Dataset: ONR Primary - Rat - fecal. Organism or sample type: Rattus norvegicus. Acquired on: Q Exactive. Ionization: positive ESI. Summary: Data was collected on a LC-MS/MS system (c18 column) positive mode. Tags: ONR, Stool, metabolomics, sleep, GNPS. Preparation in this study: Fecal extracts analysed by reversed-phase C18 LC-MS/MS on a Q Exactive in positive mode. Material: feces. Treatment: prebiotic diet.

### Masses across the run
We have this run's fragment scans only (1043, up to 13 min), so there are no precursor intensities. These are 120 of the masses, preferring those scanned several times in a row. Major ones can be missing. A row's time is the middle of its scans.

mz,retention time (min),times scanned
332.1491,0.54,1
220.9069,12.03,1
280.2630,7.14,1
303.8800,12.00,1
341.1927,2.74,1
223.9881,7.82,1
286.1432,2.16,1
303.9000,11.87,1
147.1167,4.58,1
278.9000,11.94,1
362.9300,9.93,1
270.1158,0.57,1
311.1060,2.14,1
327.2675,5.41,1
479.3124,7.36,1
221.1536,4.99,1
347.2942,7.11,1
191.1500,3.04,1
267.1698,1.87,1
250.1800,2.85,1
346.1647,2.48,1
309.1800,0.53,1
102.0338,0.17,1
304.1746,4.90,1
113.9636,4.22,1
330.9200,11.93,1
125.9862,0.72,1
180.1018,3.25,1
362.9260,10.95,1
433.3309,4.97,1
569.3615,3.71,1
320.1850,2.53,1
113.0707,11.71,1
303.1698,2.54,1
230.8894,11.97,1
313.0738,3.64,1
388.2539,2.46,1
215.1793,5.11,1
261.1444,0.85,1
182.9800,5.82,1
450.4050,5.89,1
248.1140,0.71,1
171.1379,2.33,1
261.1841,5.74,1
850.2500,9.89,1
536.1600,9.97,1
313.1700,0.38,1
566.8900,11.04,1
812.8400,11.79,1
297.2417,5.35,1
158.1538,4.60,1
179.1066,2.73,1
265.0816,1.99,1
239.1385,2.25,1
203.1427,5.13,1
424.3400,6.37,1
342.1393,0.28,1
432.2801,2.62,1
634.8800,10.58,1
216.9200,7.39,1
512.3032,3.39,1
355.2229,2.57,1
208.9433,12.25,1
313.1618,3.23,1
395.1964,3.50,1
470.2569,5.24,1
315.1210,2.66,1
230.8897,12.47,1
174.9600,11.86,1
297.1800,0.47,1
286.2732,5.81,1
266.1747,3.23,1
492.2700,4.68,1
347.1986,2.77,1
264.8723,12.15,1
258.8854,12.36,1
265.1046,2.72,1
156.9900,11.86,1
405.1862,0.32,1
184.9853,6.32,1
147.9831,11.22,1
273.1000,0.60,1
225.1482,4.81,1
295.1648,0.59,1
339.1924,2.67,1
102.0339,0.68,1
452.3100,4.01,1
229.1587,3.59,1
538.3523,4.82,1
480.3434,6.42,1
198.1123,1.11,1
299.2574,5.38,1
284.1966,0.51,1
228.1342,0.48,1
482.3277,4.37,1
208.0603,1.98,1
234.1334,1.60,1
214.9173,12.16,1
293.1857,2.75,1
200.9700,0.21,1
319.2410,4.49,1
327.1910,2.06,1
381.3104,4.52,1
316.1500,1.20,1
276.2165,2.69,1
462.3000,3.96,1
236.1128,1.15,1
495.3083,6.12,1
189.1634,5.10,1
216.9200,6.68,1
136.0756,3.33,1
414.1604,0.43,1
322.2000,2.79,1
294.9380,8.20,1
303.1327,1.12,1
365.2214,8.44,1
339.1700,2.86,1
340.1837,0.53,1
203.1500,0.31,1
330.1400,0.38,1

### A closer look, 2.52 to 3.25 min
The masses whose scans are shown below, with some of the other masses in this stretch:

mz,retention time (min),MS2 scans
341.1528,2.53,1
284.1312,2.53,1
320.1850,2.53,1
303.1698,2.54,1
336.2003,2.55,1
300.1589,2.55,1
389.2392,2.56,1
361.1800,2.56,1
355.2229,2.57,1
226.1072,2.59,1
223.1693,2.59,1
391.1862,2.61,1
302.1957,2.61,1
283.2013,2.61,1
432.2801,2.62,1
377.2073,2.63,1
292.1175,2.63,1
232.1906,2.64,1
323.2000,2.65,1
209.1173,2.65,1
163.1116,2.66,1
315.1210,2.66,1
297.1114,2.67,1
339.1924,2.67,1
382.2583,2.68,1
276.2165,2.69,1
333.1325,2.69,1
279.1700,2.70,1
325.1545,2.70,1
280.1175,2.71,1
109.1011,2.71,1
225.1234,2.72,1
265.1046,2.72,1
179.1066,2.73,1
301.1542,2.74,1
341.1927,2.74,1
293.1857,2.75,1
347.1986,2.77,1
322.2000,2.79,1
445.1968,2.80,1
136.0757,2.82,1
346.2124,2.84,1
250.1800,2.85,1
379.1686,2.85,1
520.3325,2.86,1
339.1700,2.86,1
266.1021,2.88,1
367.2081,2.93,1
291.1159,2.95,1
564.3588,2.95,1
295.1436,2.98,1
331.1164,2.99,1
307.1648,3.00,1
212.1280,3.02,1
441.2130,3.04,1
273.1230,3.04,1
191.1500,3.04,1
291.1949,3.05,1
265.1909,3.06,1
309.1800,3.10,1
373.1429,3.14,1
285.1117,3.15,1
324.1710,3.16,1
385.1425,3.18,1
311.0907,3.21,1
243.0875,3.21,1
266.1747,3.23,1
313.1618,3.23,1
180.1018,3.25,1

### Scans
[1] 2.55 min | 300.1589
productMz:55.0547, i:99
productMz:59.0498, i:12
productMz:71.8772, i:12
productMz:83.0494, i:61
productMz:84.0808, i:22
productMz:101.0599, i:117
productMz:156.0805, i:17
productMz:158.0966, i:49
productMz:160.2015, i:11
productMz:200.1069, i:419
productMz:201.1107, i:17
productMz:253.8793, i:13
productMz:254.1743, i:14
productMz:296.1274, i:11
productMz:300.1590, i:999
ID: Composition C18H22NO3+; not identified further.
Assigned peaks: 300.1590 = C18H22NO3+ (precursor); 200.1069 = C13H14NO+ (loss of C5H8O2); 158.0966 = C11H12N+ (loss of C7H10O3); 156.0805 = C11H10N+ (loss of C7H12O3); 101.0599 = C5H9O2+ (loss of C13H13NO); 84.0808 = C5H10N+; 83.0494 = C5H7O+; 55.0547 = C4H7+

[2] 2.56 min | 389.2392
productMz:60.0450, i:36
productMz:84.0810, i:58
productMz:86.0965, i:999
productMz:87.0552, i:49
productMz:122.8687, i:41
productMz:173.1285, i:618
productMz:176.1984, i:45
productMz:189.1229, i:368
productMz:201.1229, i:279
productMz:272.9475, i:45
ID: Ion C17H33N4O6+, likely [M+H]+ of C17H32N4O6; structure open. Class: Polypeptides.
Ranked candidates for C17H32N4O6 [M+H]+: 12% CC(C)CC(NC(=O)C(N)CO)C(=O)NC(CC(C)C)C(=O)NCC(=O)O (in silico); 3% CCC(C)C(NC(=O)C(N)CO)C(=O)NC(CC(C)C)C(=O)NCC(=O)O (in silico); 85% other
Assigned peaks: 201.1229 = C9H17N2O3+ (loss of C8H16N2O3); 189.1229 = C8H17N2O3+; 173.1285 = C8H17N2O2+; 87.0552 = C3H7N2O+; 86.0965 = C5H12N+; 84.0810 = C5H10N+

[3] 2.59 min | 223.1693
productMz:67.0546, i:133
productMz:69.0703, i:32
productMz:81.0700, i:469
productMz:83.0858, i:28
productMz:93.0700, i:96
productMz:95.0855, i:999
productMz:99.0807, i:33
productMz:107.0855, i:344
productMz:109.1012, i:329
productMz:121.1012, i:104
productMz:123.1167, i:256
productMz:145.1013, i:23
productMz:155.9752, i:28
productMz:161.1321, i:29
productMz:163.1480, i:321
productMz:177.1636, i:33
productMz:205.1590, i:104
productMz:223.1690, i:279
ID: Composition C14H23O2+; not identified further.
Assigned peaks: 223.1690 = C14H23O2+ (precursor); 205.1590 = C14H21O+ (loss of H2O); 163.1480 = C12H19+ (loss of C2H4O2); 123.1167 = C9H15+ (loss of C5H8O2); 121.1012 = C9H13+ (loss of C5H10O2); 109.1012 = C8H13+ (loss of C6H10O2); 107.0855 = C8H11+ (loss of C6H12O2); 95.0855 = C7H11+ (loss of C7H12O2); 93.0700 = C7H9+ (loss of C7H14O2); 81.0700 = C6H9+ (loss of C8H14O2); 67.0546 = C5H7+ (loss of C9H16O2)

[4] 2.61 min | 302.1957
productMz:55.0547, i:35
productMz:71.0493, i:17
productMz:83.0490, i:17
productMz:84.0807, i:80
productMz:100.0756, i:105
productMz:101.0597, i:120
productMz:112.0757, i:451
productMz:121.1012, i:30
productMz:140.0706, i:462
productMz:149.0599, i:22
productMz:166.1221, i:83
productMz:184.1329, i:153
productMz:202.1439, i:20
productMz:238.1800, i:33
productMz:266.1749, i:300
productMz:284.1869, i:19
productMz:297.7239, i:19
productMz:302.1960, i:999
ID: Ion C15H28NO5+, likely [M+H]+ of C15H27NO5; structure open.
Assigned peaks: 302.1960 = C15H28NO5+ (precursor); 266.1749 = C15H24NO3+ (loss of 2 H2O); 238.1800 = C14H24NO2+ (loss of CH2O2 + H2O); 202.1439 = C10H20NO3+ (loss of C5H8O2); 184.1329 = C10H18NO2+ (loss of C5H10O3); 166.1221 = C10H16NO+ (loss of C5H12O4); 149.0599 = C9H9O2+; 140.0706 = C7H10NO2+ (loss of C8H18O3); 121.1012 = C9H13+ (loss of C6H15NO5); 112.0757 = C6H10NO+ (loss of C9H18O4); 101.0597 = C5H9O2+; 100.0756 = C5H10NO+; 84.0807 = C5H10N+; 55.0547 = C4H7+

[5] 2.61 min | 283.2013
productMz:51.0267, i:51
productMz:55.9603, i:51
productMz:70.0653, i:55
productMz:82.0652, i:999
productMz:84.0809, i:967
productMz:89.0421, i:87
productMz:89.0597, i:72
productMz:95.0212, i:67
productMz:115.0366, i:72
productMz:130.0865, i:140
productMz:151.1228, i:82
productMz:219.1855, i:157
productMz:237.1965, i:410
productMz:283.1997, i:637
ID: Composition C15H27N2O3+; not identified further. Class: Carboxylic acids and derivatives.
Assigned peaks: 283.1997 = C15H27N2O3+ (precursor); 237.1965 = C14H25N2O+ (loss of CH2O2); 219.1855 = C14H23N2+ (loss of CH2O2 + H2O); 151.1228 = C9H15N2+ (loss of C6H12O3); 130.0865 = C6H12NO2+ (loss of C9H15NO); 84.0809 = C5H10N+ (loss of C10H17NO3); 82.0652 = C5H8N+; 70.0653 = C4H8N+

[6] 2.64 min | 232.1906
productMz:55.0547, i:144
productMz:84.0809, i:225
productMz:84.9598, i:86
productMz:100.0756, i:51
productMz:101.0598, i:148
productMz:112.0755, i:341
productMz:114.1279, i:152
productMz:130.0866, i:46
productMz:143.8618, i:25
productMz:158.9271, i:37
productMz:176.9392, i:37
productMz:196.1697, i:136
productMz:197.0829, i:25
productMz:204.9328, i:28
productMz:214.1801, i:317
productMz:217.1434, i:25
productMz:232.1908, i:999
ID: Ion C12H26NO3+, likely [M+H]+ of C12H25NO3; structure open.
Assigned peaks: 232.1908 = C12H26NO3+ (precursor); 214.1801 = C12H24NO2+ (loss of H2O); 196.1697 = C12H22NO+ (loss of 2 H2O); 130.0866 = C6H12NO2+ (loss of C6H14O); 114.1279 = C7H16N+ (loss of C5H10O3); 112.0755 = C6H10NO+; 101.0598 = C5H9O2+ (loss of C7H17NO); 100.0756 = C5H10NO+ (loss of C7H16O2); 84.0809 = C5H10N+ (loss of C7H16O3); 55.0547 = C4H7+ (loss of C8H19NO3)

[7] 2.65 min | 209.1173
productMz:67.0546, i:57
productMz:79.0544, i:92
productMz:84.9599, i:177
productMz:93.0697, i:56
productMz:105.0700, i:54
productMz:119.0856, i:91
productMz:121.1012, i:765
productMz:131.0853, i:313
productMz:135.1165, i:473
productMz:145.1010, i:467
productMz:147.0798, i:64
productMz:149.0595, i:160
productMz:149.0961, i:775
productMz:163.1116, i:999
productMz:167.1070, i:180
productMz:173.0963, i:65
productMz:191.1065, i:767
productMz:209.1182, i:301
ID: Composition C12H17O3+; not identified further.
Assigned peaks: 209.1182 = C12H17O3+ (precursor); 191.1065 = C12H15O2+ (loss of H2O); 173.0963 = C12H13O+ (loss of 2 H2O); 167.1070 = C10H15O2+ (loss of C2H2O); 163.1116 = C11H15O+ (loss of CH2O2); 149.0961 = C10H13O+ (loss of C2H4O2); 149.0595 = C9H9O2+ (loss of C3H8O); 147.0798 = C10H11O+ (loss of C2H6O2); 145.1010 = C11H13+ (loss of CH2O2 + H2O); 135.1165 = C10H15+ (loss of C2H2O3); 131.0853 = C10H11+ (loss of C2H6O3); 121.1012 = C9H13+ (loss of C3H4O3); 119.0856 = C9H11+ (loss of C3H6O3); 105.0700 = C8H9+ (loss of C4H8O3); 93.0697 = C7H9+ (loss of C5H8O3); 79.0544 = C6H7+ (loss of C6H10O3); 67.0546 = C5H7+ (loss of C7H10O3)

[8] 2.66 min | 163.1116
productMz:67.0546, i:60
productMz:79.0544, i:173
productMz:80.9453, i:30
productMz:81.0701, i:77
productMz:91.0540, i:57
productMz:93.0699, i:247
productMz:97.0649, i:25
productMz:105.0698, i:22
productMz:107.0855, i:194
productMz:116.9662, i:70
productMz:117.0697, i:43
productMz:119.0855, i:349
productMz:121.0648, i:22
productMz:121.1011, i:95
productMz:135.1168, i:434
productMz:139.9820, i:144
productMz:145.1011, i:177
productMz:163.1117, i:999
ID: Composition C11H15O+; not identified further.
Assigned peaks: 163.1117 = C11H15O+ (precursor); 145.1011 = C11H13+ (loss of H2O); 135.1168 = C10H15+ (loss of CO); 121.1011 = C9H13+ (loss of C2H2O); 121.0648 = C8H9O+ (loss of C3H6); 119.0855 = C9H11+ (loss of C2H4O); 117.0697 = C9H9+ (loss of C2H6O); 107.0855 = C8H11+ (loss of C3H4O); 105.0698 = C8H9+ (loss of C3H6O); 97.0649 = C6H9O+ (loss of C5H6); 93.0699 = C7H9+ (loss of C4H6O); 91.0540 = C7H7+ (loss of C4H8O); 81.0701 = C6H9+ (loss of C5H6O); 79.0544 = C6H7+ (loss of C5H8O); 67.0546 = C5H7+ (loss of C6H8O)

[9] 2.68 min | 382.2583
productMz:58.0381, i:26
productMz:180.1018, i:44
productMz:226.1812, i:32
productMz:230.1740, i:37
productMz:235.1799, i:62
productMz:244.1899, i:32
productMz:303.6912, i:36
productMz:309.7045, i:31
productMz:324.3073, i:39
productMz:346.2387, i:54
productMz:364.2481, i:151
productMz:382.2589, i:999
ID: Composition C21H36NO5+; not identified further.
Ranked candidates for C21H35NO5 [M+H]+: 10% CCC1OC(=O)C(C)C(O)C(C)CC2(C)CC(C)C3(O2)OC1(C)C=C3CN; 3% OCC1C(O)C(O)C(O)C(O)N1CCCCCCCCCc1ccccc1; 3% CCCCCC(C)(O)C=CC1C(=NO)CC(O)C1CC=CCCCC(=O)O; 84% other
Assigned peaks: 382.2589 = C21H36NO5+ (precursor); 364.2481 = C21H34NO4+ (loss of H2O); 346.2387 = C21H32NO3+ (loss of 2 H2O); 244.1899 = C13H26NO3+ (loss of C8H10O2); 180.1018 = C10H14NO2+

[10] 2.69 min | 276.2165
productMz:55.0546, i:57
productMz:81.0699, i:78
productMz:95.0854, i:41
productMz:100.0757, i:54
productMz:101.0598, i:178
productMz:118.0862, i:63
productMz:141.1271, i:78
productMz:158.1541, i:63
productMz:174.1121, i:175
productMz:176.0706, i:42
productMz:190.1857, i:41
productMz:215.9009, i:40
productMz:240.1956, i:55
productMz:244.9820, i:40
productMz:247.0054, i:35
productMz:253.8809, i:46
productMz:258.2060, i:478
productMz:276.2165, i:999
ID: Ion C14H30NO4+, likely [M+H]+ of C14H29NO4; structure open.
Assigned peaks: 276.2165 = C14H30NO4+ (precursor); 258.2060 = C14H28NO3+ (loss of H2O); 240.1956 = C14H26NO2+ (loss of 2 H2O); 174.1121 = C8H16NO3+ (loss of C6H14O); 158.1541 = C9H20NO+ (loss of C5H10O3); 141.1271 = C9H17O+ (loss of C5H13NO3); 118.0862 = C5H12NO2+ (loss of C9H18O2); 101.0598 = C5H9O2+ (loss of C9H21NO2); 100.0757 = C5H10NO+ (loss of C9H20O3); 95.0854 = C7H11+; 81.0699 = C6H9+; 55.0546 = C4H7+

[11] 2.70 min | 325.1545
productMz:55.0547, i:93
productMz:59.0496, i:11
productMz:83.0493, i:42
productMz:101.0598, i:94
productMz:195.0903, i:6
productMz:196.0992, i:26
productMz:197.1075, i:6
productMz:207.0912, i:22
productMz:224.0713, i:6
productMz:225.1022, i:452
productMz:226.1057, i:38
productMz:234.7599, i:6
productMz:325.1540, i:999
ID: Best formula C19H20N2O3 as [M+H]+; not identified further.
Assigned peaks: 325.1540 = C19H21N2O3+ (precursor); 225.1022 = C14H13N2O+ (loss of C5H8O2); 207.0912 = C14H11N2+ (loss of C5H10O3); 101.0598 = C5H9O2+; 83.0493 = C5H7O+; 55.0547 = C4H7+

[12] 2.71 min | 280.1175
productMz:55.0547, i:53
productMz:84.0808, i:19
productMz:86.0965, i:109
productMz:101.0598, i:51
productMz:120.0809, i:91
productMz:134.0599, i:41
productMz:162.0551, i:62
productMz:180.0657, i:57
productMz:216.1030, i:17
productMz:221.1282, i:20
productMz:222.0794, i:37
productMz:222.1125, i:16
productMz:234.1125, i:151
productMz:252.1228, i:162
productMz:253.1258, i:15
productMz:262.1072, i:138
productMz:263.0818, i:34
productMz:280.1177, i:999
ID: Composition C14H18NO5+; not identified further.
Assigned peaks: 280.1177 = C14H18NO5+ (precursor); 262.1072 = C14H16NO4+ (loss of H2O); 252.1228 = C13H18NO4+ (loss of CO); 234.1125 = C13H16NO3+ (loss of CH2O2); 222.1125 = C12H16NO3+ (loss of C2H2O2); 216.1030 = C13H14NO2+ (loss of CH2O2 + H2O); 180.0657 = C9H10NO3+ (loss of C5H8O2); 162.0551 = C9H8NO2+ (loss of C5H10O3); 134.0599 = C8H8NO+ (loss of C6H10O4); 120.0809 = C8H10N+ (loss of C6H8O5); 101.0598 = C5H9O2+ (loss of C9H9NO3); 86.0965 = C5H12N+ (loss of C9H6O5); 84.0808 = C5H10N+ (loss of C9H8O5); 55.0547 = C4H7+

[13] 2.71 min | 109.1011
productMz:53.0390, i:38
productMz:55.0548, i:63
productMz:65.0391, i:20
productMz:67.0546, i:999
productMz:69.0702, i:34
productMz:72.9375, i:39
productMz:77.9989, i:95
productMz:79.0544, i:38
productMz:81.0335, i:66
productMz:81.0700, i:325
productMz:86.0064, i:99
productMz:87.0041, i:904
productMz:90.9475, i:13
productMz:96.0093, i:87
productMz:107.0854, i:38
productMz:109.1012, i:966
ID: Composition C8H13+; not identified further.
Assigned peaks: 109.1012 = C8H13+ (precursor); 81.0700 = C6H9+ (loss of C2H4); 67.0546 = C5H7+ (loss of C3H6); 55.0548 = C4H7+ (loss of C4H6)

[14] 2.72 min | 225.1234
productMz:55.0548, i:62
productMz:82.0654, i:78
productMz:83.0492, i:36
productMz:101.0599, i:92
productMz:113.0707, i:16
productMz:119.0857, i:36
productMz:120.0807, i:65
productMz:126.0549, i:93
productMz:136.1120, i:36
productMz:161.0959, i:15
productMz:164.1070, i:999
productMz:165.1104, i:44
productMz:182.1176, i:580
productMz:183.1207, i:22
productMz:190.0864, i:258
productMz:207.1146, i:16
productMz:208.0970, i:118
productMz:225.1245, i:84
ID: Ion C11H17N2O3+, likely [M+H]+ of C11H16N2O3; structure open.
Assigned peaks: 225.1245 = C11H17N2O3+ (precursor); 208.0970 = C11H14NO3+ (loss of NH3); 190.0864 = C11H12NO2+ (loss of H2O + NH3); 182.1176 = C10H16NO2+ (loss of HNCO); 164.1070 = C10H14NO+ (loss of CH3NO2); 126.0549 = C6H8NO2+ (loss of C5H9NO); 120.0807 = C8H10N+ (loss of C3H7NO3); 101.0599 = C5H9O2+ (loss of C6H8N2O); 82.0654 = C5H8N+ (loss of C6H9NO3); 55.0548 = C4H7+ (loss of C7H10N2O3)

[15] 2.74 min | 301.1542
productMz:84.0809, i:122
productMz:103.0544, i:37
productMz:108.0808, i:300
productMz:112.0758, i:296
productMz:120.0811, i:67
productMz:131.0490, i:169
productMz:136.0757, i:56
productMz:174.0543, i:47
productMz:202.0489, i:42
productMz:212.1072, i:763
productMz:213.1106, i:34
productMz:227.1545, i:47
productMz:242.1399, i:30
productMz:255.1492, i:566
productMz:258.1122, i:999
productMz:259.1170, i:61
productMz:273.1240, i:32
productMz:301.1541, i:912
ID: Composition C17H21N2O3+; not identified further.
Assigned peaks: 301.1541 = C17H21N2O3+ (precursor); 258.1122 = C15H16NO3+ (loss of C2H5N); 255.1492 = C16H19N2O+ (loss of CH2O2); 227.1545 = C15H19N2+ (loss of C2H2O3); 212.1072 = C14H14NO+ (loss of C3H7NO2); 174.0543 = C10H8NO2+ (loss of C7H13NO); 136.0757 = C8H10NO+ (loss of C9H11NO2); 131.0490 = C9H7O+ (loss of C8H14N2O2); 120.0811 = C8H10N+ (loss of C9H11NO3); 112.0758 = C6H10NO+ (loss of C11H11NO2); 108.0808 = C7H10N+ (loss of C10H11NO3); 84.0809 = C5H10N+

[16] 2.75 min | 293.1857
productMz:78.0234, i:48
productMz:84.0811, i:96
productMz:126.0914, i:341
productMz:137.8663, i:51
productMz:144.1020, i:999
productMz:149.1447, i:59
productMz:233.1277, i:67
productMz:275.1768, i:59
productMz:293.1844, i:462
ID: Ion C16H25N2O3+, likely [M+H]+ of C16H24N2O3; structure open. Class: Carboxylic acids and derivatives.
Assigned peaks: 293.1844 = C16H25N2O3+ (precursor); 233.1277 = C13H17N2O2+ (loss of C3H8O); 144.1020 = C7H14NO2+ (loss of C9H11NO); 126.0914 = C7H12NO+ (loss of C9H13NO2); 84.0811 = C5H10N+

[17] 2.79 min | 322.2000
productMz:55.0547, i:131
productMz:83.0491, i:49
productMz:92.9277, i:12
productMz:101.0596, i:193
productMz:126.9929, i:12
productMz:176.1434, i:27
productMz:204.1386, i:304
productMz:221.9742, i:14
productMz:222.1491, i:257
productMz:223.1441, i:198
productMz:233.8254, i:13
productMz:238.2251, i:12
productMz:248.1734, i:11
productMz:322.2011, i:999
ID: Composition C18H28NO4+; not identified further.
Assigned peaks: 322.2011 = C18H28NO4+ (precursor); 222.1491 = C13H20NO2+ (loss of C5H8O2); 204.1386 = C13H18NO+ (loss of C5H10O3); 176.1434 = C12H18N+ (loss of C6H10O4); 101.0596 = C5H9O2+; 83.0491 = C5H7O+; 55.0547 = C4H7+

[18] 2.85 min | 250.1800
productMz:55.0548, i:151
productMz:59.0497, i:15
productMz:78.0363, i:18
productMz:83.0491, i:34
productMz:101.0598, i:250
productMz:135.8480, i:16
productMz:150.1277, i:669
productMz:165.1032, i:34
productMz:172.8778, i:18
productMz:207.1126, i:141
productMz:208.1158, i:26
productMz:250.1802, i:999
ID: Composition C15H24NO2+; not identified further.
Assigned peaks: 250.1802 = C15H24NO2+ (precursor); 150.1277 = C10H16N+ (loss of C5H8O2); 101.0598 = C5H9O2+ (loss of C10H15N); 83.0491 = C5H7O+ (loss of C10H17NO); 55.0548 = C4H7+ (loss of C11H17NO2)

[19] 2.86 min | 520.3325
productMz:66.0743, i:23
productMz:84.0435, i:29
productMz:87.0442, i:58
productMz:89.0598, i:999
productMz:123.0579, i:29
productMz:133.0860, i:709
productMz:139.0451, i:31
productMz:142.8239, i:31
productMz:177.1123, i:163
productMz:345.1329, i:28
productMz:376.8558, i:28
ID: [M+NH4]+ of C22H46O12: undecaethylene glycol, OCCOCCOCCOCCOCCOCCOCCOCCOCCOCCOCCO.
Ranked candidates for C22H46O12 [M+NH4]+: 95% undecaethylene glycol, OCCOCCOCCOCCOCCOCCOCCOCCOCCOCCOCCO; 5% other
Assigned peaks: 177.1123 = C8H17O4+ from *CCOCCOCCOCCO; 133.0860 = C6H13O3+ from *CCOCCOCCO; 89.0598 = C4H9O2+ from *CCOCCO; 87.0442 = C4H7O2+

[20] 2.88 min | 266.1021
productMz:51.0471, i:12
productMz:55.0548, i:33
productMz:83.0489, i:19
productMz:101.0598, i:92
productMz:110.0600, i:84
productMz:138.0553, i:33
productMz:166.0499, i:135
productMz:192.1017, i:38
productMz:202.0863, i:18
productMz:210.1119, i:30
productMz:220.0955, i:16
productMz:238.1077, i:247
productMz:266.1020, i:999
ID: Composition C13H16NO5+; not identified further.
Assigned peaks: 266.1020 = C13H16NO5+ (precursor); 238.1077 = C12H16NO4+ (loss of CO); 210.1119 = C11H16NO3+ (loss of C2O2); 202.0863 = C12H12NO2+ (loss of CH2O2 + H2O); 192.1017 = C11H14NO2+ (loss of C2H2O3); 166.0499 = C8H8NO3+ (loss of C5H8O2); 138.0553 = C7H8NO2+ (loss of C6H8O3); 110.0600 = C6H8NO+ (loss of C7H8O4); 101.0598 = C5H9O2+ (loss of C8H7NO3); 83.0489 = C5H7O+ (loss of C8H9NO4); 55.0548 = C4H7+

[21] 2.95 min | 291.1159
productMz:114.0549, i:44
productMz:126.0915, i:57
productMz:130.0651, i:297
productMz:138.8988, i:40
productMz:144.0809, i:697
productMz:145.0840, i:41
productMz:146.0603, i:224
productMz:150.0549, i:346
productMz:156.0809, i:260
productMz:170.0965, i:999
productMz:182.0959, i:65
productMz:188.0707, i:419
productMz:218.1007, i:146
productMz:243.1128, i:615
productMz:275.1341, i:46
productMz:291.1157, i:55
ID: Ion C15H19N2O2S+, likely [M+H]+ of C15H18N2O2S; structure open.
Ranked candidates for C15H18N2O2S [M+H]+: 19% CSCCC1NC(C(=O)O)Cc2c1[nH]c1ccccc21 (in silico); 81% other
Assigned peaks: 291.1157 = C15H19N2O2S+ (precursor); 243.1128 = C14H15N2O2+ (loss of CH4S); 218.1007 = C13H16NS+ (loss of C2H3NO2); 188.0707 = C11H10NO2+ (loss of C4H9NS); 182.0959 = C13H12N+ (loss of C2H7NO2S); 170.0965 = C12H12N+ (loss of C3H7NO2S); 156.0809 = C11H10N+ (loss of C4H9NO2S); 150.0549 = C8H8NO2+ (loss of C7H11NS); 146.0603 = C9H8NO+ (loss of C6H11NOS); 144.0809 = C10H10N+ (loss of C5H9NO2S); 130.0651 = C9H8N+ (loss of C6H11NO2S); 126.0915 = C7H12NO+ (loss of C8H7NOS); 114.0549 = C5H8NO2+ (loss of C10H11NS)

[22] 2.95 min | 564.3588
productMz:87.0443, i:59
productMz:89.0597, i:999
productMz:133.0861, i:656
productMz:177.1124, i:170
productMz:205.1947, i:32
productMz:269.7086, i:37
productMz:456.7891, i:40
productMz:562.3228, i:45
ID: [M+NH4]+ of C24H50O13: dodecaethylene glycol, OCCOCCOCCOCCOCCOCCOCCOCCOCCOCCOCCOCCO. Class: Organooxygen compounds.
Ranked candidates for C24H50O13 [M+NH4]+: 96% dodecaethylene glycol, OCCOCCOCCOCCOCCOCCOCCOCCOCCOCCOCCOCCO; 4% other
Assigned peaks: 177.1124 = C8H17O4+ from *CCOCCOCCOCCO; 133.0861 = C6H13O3+ from *CCOCCOCCO; 89.0597 = C4H9O2+ from *CCOCCO; 87.0443 = C4H7O2+

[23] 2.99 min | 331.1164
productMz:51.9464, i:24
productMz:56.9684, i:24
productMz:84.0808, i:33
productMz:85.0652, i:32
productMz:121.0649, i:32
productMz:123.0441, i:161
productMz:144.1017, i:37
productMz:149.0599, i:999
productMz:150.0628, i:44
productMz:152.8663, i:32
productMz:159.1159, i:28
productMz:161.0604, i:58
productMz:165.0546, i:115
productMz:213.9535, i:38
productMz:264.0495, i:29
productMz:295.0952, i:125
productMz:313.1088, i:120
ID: Ion C18H19O6+, likely [M+H]+ of C18H18O6; structure open.
Ranked candidates for C18H18O6 [M+H]+: 13% 3,4-bis[(3,4-dihydroxyphenyl)methyl]oxolan-2-one, O=C1OCC(Cc2ccc(O)c(O)c2)C1Cc1ccc(O)c(O)c1; 6% O=C1OCC(Cc2cc(O)cc(O)c2)C1Cc1cc(O)cc(O)c1 (in silico); 81% other
Assigned peaks: 165.0546 = C9H9O3+ (loss of C9H10O3); 161.0604 = C10H9O2+ (loss of C8H10O4); 149.0599 = C9H9O2+ (loss of C9H10O4); 123.0441 = C7H7O2+

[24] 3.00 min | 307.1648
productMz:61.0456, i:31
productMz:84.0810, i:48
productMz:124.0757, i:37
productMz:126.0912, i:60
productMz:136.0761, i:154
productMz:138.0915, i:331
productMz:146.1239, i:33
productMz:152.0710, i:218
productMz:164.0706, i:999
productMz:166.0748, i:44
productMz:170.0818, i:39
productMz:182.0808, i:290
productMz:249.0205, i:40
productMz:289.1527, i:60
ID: Composition C16H23N2O4+; not identified further.
Assigned peaks: 182.0808 = C9H12NO3+ (loss of C7H11NO); 164.0706 = C9H10NO2+ (loss of C7H13NO2); 152.0710 = C8H10NO2+ (loss of C8H13NO2); 138.0915 = C8H12NO+ (loss of C8H11NO3); 136.0761 = C8H10NO+ (loss of C8H13NO3); 126.0912 = C7H12NO+ (loss of C9H11NO3); 84.0810 = C5H10N+

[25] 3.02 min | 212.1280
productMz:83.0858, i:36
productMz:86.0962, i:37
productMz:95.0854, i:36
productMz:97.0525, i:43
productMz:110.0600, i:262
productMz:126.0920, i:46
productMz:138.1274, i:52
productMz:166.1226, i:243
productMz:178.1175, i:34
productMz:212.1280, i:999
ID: Ion C11H18NO3+, likely [M+H]+ of C11H17NO3; structure open.
Ranked candidates for C11H17NO3 [M+H]+: 41% 4-methyl-2-(pent-4-ynoylamino)pentanoic acid, C#CCCC(=O)NC(CC(C)C)C(=O)O; 59% other
Assigned peaks: 212.1280 = C11H18NO3+ (precursor); 166.1226 = C10H16NO+ (loss of CH2O2); 138.1274 = C9H16N+ (loss of C2H2O3); 126.0920 = C7H12NO+ (loss of C4H6O2); 110.0600 = C6H8NO+ (loss of C5H10O2); 95.0854 = C7H11+ (loss of C4H7NO3); 86.0962 = C5H12N+ (loss of C6H6O3); 83.0858 = C6H11+ (loss of C5H7NO3)

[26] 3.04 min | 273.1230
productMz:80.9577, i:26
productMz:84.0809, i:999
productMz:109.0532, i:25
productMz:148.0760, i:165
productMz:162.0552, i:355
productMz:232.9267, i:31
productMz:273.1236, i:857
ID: Composition C15H17N2O3+; not identified further.
Ranked candidates for C15H16N2O3 [M+H]+: 10% N-(2-oxochromen-6-yl)piperidine-2-carboxamide, O=C(Nc1ccc2oc(=O)ccc2c1)C1CCCCN1; 90% other
Assigned peaks: 273.1236 = C15H17N2O3+ (precursor); 162.0552 = C9H8NO2+ (loss of C6H9NO); 148.0760 = C9H10NO+ (loss of C6H7NO2); 84.0809 = C5H10N+ (loss of C10H7NO3)

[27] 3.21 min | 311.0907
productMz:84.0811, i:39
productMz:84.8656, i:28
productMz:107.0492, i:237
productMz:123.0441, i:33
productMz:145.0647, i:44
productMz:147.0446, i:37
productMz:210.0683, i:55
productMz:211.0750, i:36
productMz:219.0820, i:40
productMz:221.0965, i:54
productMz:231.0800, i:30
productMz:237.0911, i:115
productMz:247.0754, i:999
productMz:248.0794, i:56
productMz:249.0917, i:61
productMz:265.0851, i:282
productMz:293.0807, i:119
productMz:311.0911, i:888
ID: Ion C18H15O5+, likely [M+H]+ of C18H14O5; structure open.
Assigned peaks: 311.0911 = C18H15O5+ (precursor); 293.0807 = C18H13O4+ (loss of H2O); 265.0851 = C17H13O3+ (loss of CH2O2); 249.0917 = C17H13O2+ (loss of CH2O3); 247.0754 = C17H11O2+ (loss of CH2O2 + H2O); 237.0911 = C16H13O2+ (loss of C2H2O3); 221.0965 = C16H13O+ (loss of C2H2O4); 145.0647 = C10H9O+ (loss of C8H6O4); 107.0492 = C7H7O+

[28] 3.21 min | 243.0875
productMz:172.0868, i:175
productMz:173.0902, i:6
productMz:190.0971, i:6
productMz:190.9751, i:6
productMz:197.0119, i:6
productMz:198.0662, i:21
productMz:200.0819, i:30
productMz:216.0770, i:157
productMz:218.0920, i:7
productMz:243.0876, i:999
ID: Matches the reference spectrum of lumichrome. Formula C12H10N4O2, ion [M+H]+, structure Cc1cc2nc3nc(O)nc(O)c3nc2cc1C.
Assigned peaks: 243.0876 = C12H11N4O2+ (precursor); 216.0770 = C11H10N3O2+ (loss of HCN); 200.0819 = C11H10N3O+ (loss of HNCO); 198.0662 = C11H8N3O+ (loss of CH3NO); 172.0868 = C10H10N3+ (loss of C2HNO2)

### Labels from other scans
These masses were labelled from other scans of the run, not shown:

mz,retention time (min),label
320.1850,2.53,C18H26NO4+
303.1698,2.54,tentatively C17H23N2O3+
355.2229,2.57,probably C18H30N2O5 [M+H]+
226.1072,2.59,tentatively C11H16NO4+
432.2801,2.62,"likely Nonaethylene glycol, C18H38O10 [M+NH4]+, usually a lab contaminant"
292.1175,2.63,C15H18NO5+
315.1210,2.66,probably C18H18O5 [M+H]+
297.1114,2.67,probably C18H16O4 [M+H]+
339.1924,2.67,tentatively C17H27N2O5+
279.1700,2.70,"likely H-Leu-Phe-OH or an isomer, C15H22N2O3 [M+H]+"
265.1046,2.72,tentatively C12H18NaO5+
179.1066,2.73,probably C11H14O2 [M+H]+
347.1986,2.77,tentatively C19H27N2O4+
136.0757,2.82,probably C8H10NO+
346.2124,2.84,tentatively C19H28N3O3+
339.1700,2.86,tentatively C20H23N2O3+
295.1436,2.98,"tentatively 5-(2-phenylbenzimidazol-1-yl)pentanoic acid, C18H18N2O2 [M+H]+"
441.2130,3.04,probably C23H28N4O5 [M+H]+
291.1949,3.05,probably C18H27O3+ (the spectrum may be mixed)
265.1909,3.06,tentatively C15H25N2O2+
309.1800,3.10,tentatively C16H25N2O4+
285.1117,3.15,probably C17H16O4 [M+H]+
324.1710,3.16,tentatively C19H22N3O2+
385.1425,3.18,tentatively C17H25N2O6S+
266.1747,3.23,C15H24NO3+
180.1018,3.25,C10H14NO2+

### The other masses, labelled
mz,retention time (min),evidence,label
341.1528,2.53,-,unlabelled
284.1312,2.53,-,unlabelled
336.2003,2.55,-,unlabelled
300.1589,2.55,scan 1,C18H22NO3+
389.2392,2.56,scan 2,probably C17H32N4O6 [M+H]+
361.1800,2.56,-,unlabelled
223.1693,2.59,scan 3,C14H23O2+
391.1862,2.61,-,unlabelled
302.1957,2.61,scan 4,probably C15H27NO5 [M+H]+
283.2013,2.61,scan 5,C15H27N2O3+
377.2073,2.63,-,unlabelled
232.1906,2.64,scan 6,probably C12H25NO3 [M+H]+
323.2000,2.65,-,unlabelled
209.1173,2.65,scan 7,C12H17O3+
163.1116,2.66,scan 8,C11H15O+
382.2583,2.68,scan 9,C21H36NO5+
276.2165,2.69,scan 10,probably C14H29NO4 [M+H]+
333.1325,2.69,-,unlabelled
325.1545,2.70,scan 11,probably C19H20N2O3 [M+H]+
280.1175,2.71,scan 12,C14H18NO5+
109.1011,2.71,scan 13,C8H13+
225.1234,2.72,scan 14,probably C11H16N2O3 [M+H]+
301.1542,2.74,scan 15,C17H21N2O3+
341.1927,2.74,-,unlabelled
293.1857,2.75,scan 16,probably C16H24N2O3 [M+H]+
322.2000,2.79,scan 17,C18H28NO4+
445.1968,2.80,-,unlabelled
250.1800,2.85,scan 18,C15H24NO2+
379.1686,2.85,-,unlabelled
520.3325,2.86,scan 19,"undecaethylene glycol, C22H46O12 [M+NH4]+, usually a lab contaminant"
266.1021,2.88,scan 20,C13H16NO5+
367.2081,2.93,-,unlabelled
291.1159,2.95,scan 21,probably C15H18N2O2S [M+H]+
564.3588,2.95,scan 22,"dodecaethylene glycol, C24H50O13 [M+NH4]+, usually a lab contaminant"
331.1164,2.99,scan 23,probably C18H18O6 [M+H]+
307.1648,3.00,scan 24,C16H23N2O4+
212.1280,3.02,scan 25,probably C11H17NO3 [M+H]+
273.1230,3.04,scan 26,C15H17N2O3+
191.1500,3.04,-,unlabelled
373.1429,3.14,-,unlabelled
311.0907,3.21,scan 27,probably C18H14O5 [M+H]+
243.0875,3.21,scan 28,"putatively lumichrome, C12H10N4O2 [M+H]+"
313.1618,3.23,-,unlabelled